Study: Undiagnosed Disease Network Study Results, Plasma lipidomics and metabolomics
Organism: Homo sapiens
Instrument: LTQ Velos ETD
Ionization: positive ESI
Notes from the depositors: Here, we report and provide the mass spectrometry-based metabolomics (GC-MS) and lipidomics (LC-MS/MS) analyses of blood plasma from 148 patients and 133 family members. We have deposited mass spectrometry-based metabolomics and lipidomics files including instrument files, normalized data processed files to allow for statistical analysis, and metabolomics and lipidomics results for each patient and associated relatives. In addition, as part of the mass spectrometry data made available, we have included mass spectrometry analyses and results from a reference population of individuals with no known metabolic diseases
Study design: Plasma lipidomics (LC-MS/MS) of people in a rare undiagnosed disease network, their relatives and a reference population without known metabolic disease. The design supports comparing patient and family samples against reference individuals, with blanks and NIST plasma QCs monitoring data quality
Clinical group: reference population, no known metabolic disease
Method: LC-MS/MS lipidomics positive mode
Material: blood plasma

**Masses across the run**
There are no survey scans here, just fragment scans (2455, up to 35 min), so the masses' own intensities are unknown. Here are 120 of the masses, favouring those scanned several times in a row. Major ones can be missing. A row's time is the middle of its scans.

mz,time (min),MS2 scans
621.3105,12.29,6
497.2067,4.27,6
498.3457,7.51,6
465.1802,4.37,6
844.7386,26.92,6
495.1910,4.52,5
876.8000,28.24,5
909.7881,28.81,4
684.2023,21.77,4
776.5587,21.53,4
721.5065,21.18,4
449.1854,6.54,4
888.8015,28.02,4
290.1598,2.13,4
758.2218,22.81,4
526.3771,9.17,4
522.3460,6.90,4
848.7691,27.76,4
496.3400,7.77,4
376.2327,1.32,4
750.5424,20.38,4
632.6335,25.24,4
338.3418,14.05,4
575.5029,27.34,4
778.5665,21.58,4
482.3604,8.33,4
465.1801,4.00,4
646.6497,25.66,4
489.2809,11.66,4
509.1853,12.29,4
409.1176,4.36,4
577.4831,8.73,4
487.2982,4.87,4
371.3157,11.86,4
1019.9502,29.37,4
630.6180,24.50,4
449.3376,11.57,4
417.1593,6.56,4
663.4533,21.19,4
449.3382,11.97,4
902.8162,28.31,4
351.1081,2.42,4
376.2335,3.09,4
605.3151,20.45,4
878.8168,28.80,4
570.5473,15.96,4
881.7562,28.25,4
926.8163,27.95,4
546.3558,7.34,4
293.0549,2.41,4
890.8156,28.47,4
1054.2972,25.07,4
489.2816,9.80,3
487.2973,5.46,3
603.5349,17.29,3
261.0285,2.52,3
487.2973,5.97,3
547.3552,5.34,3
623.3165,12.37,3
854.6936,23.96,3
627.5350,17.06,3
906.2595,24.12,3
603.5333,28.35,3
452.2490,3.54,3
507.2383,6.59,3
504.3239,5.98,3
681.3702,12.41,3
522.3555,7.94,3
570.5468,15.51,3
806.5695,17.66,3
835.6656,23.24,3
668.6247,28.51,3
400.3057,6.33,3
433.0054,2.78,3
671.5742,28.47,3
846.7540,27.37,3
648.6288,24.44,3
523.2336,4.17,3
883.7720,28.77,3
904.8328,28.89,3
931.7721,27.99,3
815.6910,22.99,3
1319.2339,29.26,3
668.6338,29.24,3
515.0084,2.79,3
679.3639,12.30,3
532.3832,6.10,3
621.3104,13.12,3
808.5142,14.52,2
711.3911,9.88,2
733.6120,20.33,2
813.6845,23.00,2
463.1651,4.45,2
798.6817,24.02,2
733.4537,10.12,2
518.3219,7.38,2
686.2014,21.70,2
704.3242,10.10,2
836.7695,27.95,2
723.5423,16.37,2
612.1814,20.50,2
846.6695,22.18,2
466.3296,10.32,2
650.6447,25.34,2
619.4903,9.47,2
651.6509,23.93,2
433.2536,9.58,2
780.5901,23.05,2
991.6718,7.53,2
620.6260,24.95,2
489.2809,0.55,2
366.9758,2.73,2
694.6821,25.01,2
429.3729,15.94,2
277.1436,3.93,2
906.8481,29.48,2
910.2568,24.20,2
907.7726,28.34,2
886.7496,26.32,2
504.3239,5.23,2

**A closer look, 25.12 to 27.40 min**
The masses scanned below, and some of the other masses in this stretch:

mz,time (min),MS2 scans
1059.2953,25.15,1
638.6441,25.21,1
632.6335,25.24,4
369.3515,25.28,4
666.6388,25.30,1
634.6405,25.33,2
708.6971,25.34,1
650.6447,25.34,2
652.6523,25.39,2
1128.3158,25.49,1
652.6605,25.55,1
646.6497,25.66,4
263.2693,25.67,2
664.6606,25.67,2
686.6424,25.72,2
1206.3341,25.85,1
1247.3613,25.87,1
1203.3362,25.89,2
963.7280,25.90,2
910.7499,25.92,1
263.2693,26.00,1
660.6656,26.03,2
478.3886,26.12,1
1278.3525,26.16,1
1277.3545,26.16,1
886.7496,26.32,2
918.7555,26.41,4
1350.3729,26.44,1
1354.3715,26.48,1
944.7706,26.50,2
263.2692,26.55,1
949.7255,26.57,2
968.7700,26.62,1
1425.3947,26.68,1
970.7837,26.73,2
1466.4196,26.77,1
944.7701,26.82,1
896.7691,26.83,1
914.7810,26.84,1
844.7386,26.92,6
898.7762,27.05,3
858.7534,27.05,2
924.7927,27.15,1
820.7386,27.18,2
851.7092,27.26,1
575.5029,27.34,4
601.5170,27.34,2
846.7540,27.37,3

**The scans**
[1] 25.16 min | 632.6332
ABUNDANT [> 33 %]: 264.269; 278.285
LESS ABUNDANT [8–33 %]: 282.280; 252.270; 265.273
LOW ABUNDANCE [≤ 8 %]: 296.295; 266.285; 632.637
ceramide; Cer 42:1;O2; C42H83NO3; [M+H-H2O]+. Sum composition; the individual chains are not resolved.

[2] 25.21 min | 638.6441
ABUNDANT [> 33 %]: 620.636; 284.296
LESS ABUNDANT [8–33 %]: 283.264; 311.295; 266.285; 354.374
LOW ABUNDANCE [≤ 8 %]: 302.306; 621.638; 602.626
Losses from the precursor: H2O to 620.636. Probably Cer 41:0;O2, C41H83NO3, as [M+H]+.

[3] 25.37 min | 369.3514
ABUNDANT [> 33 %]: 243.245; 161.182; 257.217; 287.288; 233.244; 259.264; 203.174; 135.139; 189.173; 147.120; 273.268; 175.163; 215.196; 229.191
Tentative composition C27H45+. This scan alone may not settle the call. Some main peaks are unassigned, so the spectrum may be mixed.

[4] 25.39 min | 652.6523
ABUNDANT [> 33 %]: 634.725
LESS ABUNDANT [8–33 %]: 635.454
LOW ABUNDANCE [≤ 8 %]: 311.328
Tentative composition C42H84NO3+. What was isolated is the M+2 isotope of that ion.

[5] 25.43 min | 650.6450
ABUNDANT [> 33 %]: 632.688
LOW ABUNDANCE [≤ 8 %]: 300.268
Composition C42H84NO3+; not identified further. This scan alone may not settle the call. Some main peaks are unassigned, so the spectrum may be mixed.

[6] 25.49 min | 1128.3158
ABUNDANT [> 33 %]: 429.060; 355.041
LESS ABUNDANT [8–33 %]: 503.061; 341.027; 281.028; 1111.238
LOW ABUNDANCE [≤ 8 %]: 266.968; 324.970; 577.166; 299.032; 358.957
Likely siloxane background ion. This scan alone may not settle the call.

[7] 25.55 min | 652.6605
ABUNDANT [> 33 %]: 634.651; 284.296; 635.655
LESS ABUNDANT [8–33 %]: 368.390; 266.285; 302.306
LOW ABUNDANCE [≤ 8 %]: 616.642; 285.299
[M+H]+ of Cer 42:0;O2, C42H85NO3; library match, given at the level the spectrum supports. Sum composition; the individual chains are not resolved.

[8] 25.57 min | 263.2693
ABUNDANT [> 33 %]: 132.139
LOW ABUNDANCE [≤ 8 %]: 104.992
Tentative composition C14H35N2O2+.

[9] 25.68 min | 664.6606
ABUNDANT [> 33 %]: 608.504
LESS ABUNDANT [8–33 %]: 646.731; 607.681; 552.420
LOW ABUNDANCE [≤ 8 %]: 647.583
Tentative composition C43H86NO3+. This scan alone may not settle the call. Some main peaks are unassigned, so the spectrum may be mixed.

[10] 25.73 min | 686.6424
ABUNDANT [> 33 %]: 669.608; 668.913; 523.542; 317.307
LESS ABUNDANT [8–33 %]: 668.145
Likely inorganic or metal-containing ion.

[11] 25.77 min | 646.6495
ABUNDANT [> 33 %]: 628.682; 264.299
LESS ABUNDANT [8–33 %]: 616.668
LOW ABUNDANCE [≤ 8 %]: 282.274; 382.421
Composition C43H84NO2+; not identified further. This scan alone may not settle the call. Some main peaks are unassigned, so the spectrum may be mixed.

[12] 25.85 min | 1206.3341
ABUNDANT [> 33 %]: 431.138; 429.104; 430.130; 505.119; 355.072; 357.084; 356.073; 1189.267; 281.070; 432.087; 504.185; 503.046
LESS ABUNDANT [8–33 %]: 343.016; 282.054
Likely siloxane background ion. This scan alone may not settle the call.

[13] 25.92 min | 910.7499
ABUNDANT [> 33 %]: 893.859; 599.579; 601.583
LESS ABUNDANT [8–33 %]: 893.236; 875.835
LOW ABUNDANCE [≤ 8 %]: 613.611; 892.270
Tentative composition C57H100NO7+. This scan alone may not settle the call.

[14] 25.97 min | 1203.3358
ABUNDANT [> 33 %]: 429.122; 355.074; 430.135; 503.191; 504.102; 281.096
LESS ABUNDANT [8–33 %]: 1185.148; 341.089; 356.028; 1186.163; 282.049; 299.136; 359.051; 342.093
Likely siloxane background ion. This scan alone may not settle the call.

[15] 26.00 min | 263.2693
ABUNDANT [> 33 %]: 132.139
Tentative composition C14H35N2O2+.

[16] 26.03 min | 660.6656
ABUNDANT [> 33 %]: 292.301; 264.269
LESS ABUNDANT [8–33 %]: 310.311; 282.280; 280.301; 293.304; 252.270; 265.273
[M+H-H2O]+ of Cer 44:1;O2, C44H87NO3 (rule-based lipid annotation).

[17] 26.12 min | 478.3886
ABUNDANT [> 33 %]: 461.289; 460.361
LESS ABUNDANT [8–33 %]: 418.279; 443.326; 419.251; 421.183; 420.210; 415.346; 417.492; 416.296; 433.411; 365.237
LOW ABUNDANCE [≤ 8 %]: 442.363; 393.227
Tentative composition C29H52NO4+. This scan alone may not settle the call.

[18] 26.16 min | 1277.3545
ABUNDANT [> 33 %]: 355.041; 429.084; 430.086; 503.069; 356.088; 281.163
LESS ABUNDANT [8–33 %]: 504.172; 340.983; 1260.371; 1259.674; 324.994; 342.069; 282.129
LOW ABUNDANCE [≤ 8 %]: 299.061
Likely siloxane background ion. This scan alone may not settle the call.

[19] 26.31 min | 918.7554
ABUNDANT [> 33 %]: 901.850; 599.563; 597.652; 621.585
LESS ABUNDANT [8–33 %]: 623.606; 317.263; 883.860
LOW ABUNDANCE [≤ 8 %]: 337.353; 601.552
Tentative composition C59H100NO6+.

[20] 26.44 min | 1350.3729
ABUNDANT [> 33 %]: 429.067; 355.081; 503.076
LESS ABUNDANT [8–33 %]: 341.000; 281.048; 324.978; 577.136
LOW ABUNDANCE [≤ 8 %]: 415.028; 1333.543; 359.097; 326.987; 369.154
Likely siloxane background ion. This scan alone may not settle the call.

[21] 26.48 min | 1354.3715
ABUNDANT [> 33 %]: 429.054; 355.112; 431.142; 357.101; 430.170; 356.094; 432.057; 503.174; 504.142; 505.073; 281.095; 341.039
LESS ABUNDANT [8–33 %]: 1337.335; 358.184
Likely siloxane background ion. This scan alone may not settle the call.

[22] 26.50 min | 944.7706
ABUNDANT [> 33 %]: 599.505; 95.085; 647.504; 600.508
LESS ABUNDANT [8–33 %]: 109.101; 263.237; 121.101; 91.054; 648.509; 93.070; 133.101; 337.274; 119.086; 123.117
[M+NH4]+ of TG 58:10, C61H98O6 (rule-based lipid annotation). Sum composition; the individual chains are not resolved.

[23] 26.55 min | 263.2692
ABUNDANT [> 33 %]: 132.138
Tentative composition C14H35N2O2+.

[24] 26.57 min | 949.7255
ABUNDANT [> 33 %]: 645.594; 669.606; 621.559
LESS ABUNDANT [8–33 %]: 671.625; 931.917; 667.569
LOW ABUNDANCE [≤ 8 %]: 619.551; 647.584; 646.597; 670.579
Appears at about the same time as scan 22, and the two masses fit one molecule, C61H98O6, as [M+NH4]+ there and [M+Na]+ here. That would make the ion C61H98NaO6+.

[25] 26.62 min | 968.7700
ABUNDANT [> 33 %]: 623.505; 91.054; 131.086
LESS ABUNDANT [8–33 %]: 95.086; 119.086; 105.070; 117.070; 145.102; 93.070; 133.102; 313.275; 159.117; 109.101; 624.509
[M+NH4]+ of TG 60:12, C63H98O6 (rule-based lipid annotation).

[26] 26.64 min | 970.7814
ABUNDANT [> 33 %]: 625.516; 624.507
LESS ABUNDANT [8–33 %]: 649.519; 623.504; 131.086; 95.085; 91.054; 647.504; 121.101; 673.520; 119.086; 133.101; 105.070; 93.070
Tentative composition C63H102NO6+. What was isolated is the M+2 isotope of that ion.

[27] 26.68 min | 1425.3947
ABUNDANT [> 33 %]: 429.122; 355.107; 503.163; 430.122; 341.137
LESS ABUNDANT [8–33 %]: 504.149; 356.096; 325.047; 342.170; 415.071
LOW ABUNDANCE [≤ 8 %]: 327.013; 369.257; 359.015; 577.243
Likely siloxane background ion. This scan alone may not settle the call.

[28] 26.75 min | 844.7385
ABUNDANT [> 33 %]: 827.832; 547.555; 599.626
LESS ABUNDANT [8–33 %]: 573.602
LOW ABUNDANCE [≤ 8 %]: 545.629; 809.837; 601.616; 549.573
Tentative composition C53H98NO6+.

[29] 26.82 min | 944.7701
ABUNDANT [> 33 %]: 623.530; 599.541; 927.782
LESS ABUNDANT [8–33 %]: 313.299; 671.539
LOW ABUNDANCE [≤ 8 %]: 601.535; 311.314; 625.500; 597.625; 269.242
Composition C61H102NO6+; not identified further. This scan alone may not settle the call.

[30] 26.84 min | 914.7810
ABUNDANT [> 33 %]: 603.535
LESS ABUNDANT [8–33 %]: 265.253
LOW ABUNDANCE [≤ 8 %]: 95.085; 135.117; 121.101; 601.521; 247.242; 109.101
Tentative composition C57H104NO7+.

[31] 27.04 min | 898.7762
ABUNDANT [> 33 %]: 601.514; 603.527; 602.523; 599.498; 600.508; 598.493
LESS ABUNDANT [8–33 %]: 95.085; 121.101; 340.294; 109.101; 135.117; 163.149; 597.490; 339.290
Composition C57H102NO6+; not identified further. What was isolated is the M+2 isotope of that ion.

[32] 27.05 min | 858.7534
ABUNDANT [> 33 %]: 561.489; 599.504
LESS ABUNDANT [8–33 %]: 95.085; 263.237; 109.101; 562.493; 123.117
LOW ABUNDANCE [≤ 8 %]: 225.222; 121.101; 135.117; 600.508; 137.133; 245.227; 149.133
Level 3: TG 51:4 | C54H96O6 | [M+NH4]+. Sum composition; the individual chains are not resolved.

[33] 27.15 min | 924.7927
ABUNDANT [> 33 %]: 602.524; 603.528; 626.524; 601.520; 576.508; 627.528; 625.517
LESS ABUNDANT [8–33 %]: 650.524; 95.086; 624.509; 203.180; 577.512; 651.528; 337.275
Composition C59H104NO6+; not identified further. What was isolated is the M+2 isotope of that ion.

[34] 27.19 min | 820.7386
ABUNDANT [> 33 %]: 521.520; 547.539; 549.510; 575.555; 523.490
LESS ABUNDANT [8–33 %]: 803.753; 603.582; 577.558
Composition C51H98NO6+; not identified further. This scan alone may not settle the call.

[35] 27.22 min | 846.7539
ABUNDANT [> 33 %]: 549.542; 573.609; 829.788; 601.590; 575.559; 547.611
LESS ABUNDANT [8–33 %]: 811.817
Tentative composition C53H100NO6+.

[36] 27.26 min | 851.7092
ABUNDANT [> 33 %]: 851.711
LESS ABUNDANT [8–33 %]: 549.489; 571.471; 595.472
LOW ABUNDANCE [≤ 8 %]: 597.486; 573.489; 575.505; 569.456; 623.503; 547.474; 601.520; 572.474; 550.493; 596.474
Ion C53H96NaO6+, likely [M+Na]+ of C53H96O6; structure open.

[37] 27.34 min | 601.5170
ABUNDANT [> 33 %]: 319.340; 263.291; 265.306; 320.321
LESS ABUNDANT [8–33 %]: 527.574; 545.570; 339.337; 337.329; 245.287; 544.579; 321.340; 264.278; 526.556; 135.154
Tentative composition C39H69O4+. This scan alone may not settle the call.

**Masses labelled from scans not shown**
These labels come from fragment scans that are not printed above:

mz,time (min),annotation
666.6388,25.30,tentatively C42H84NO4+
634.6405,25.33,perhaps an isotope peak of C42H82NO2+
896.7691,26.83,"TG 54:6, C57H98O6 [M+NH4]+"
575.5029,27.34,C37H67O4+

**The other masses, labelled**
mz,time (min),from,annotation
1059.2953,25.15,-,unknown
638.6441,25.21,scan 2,"likely Cer 41:0;O2, C41H83NO3 [M+H]+"
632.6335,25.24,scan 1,"Cer 42:1;O2, C42H83NO3 [M+H-H2O]+"
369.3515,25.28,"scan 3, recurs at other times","tentatively C27H45+ (the spectrum may be mixed) (perhaps background, or a peak's tail)"
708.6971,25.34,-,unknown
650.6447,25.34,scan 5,probably C42H84NO3+ (the spectrum may be mixed)
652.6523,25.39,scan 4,perhaps an isotope peak of C42H84NO3+
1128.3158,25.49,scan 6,probably a siloxane background ion
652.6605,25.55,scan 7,"putatively Cer 42:0;O2, C42H85NO3 [M+H]+"
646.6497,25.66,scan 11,probably C43H84NO2+ (the spectrum may be mixed)
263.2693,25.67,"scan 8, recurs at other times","tentatively C14H35N2O2+ (perhaps background, or a peak's tail)"
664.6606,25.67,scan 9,tentatively C43H86NO3+ (the spectrum may be mixed)
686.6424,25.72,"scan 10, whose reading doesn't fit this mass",unknown
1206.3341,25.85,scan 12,probably a siloxane background ion
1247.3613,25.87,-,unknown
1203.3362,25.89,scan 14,probably a siloxane background ion
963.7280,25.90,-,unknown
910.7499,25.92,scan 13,tentatively C57H100NO7+
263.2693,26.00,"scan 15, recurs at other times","tentatively C14H35N2O2+ (perhaps background, or a peak's tail)"
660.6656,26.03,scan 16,"Cer 44:1;O2, C44H87NO3 [M+H-H2O]+"
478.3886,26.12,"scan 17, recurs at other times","tentatively C29H52NO4+ (perhaps background, or a peak's tail)"
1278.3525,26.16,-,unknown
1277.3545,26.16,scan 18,probably a siloxane background ion
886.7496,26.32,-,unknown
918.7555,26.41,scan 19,tentatively C59H100NO6+
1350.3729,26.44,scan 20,probably a siloxane background ion
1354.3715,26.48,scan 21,probably a siloxane background ion
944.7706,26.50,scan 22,"TG 58:10, C61H98O6 [M+NH4]+"
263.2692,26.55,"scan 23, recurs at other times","tentatively C14H35N2O2+ (perhaps background, or a peak's tail)"
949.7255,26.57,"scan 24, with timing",probably [M+Na]+ of the molecule that gives 944.7706 (TG 58:10)
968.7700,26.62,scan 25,"TG 60:12, C63H98O6 [M+NH4]+"
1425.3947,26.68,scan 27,probably a siloxane background ion
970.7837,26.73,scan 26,perhaps an isotope peak of C63H102NO6+
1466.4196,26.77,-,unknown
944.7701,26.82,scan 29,probably C61H102NO6+
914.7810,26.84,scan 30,tentatively C57H104NO7+
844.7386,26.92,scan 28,tentatively C53H98NO6+
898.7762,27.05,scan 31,perhaps an isotope peak of C57H102NO6+
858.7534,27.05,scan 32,"TG 51:4, C54H96O6 [M+NH4]+"
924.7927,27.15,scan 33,perhaps an isotope peak of C59H104NO6+
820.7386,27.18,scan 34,probably C51H98NO6+
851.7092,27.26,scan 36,probably C53H96O6 [M+Na]+
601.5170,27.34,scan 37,tentatively C39H69O4+
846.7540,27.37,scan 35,tentatively C53H100NO6+

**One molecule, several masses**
- At 26.50 min, 2 masses probably come from one molecule, TG 58:10 (C61H98O6): 944.7706 [M+NH4]+ and 949.7255 [M+Na]+.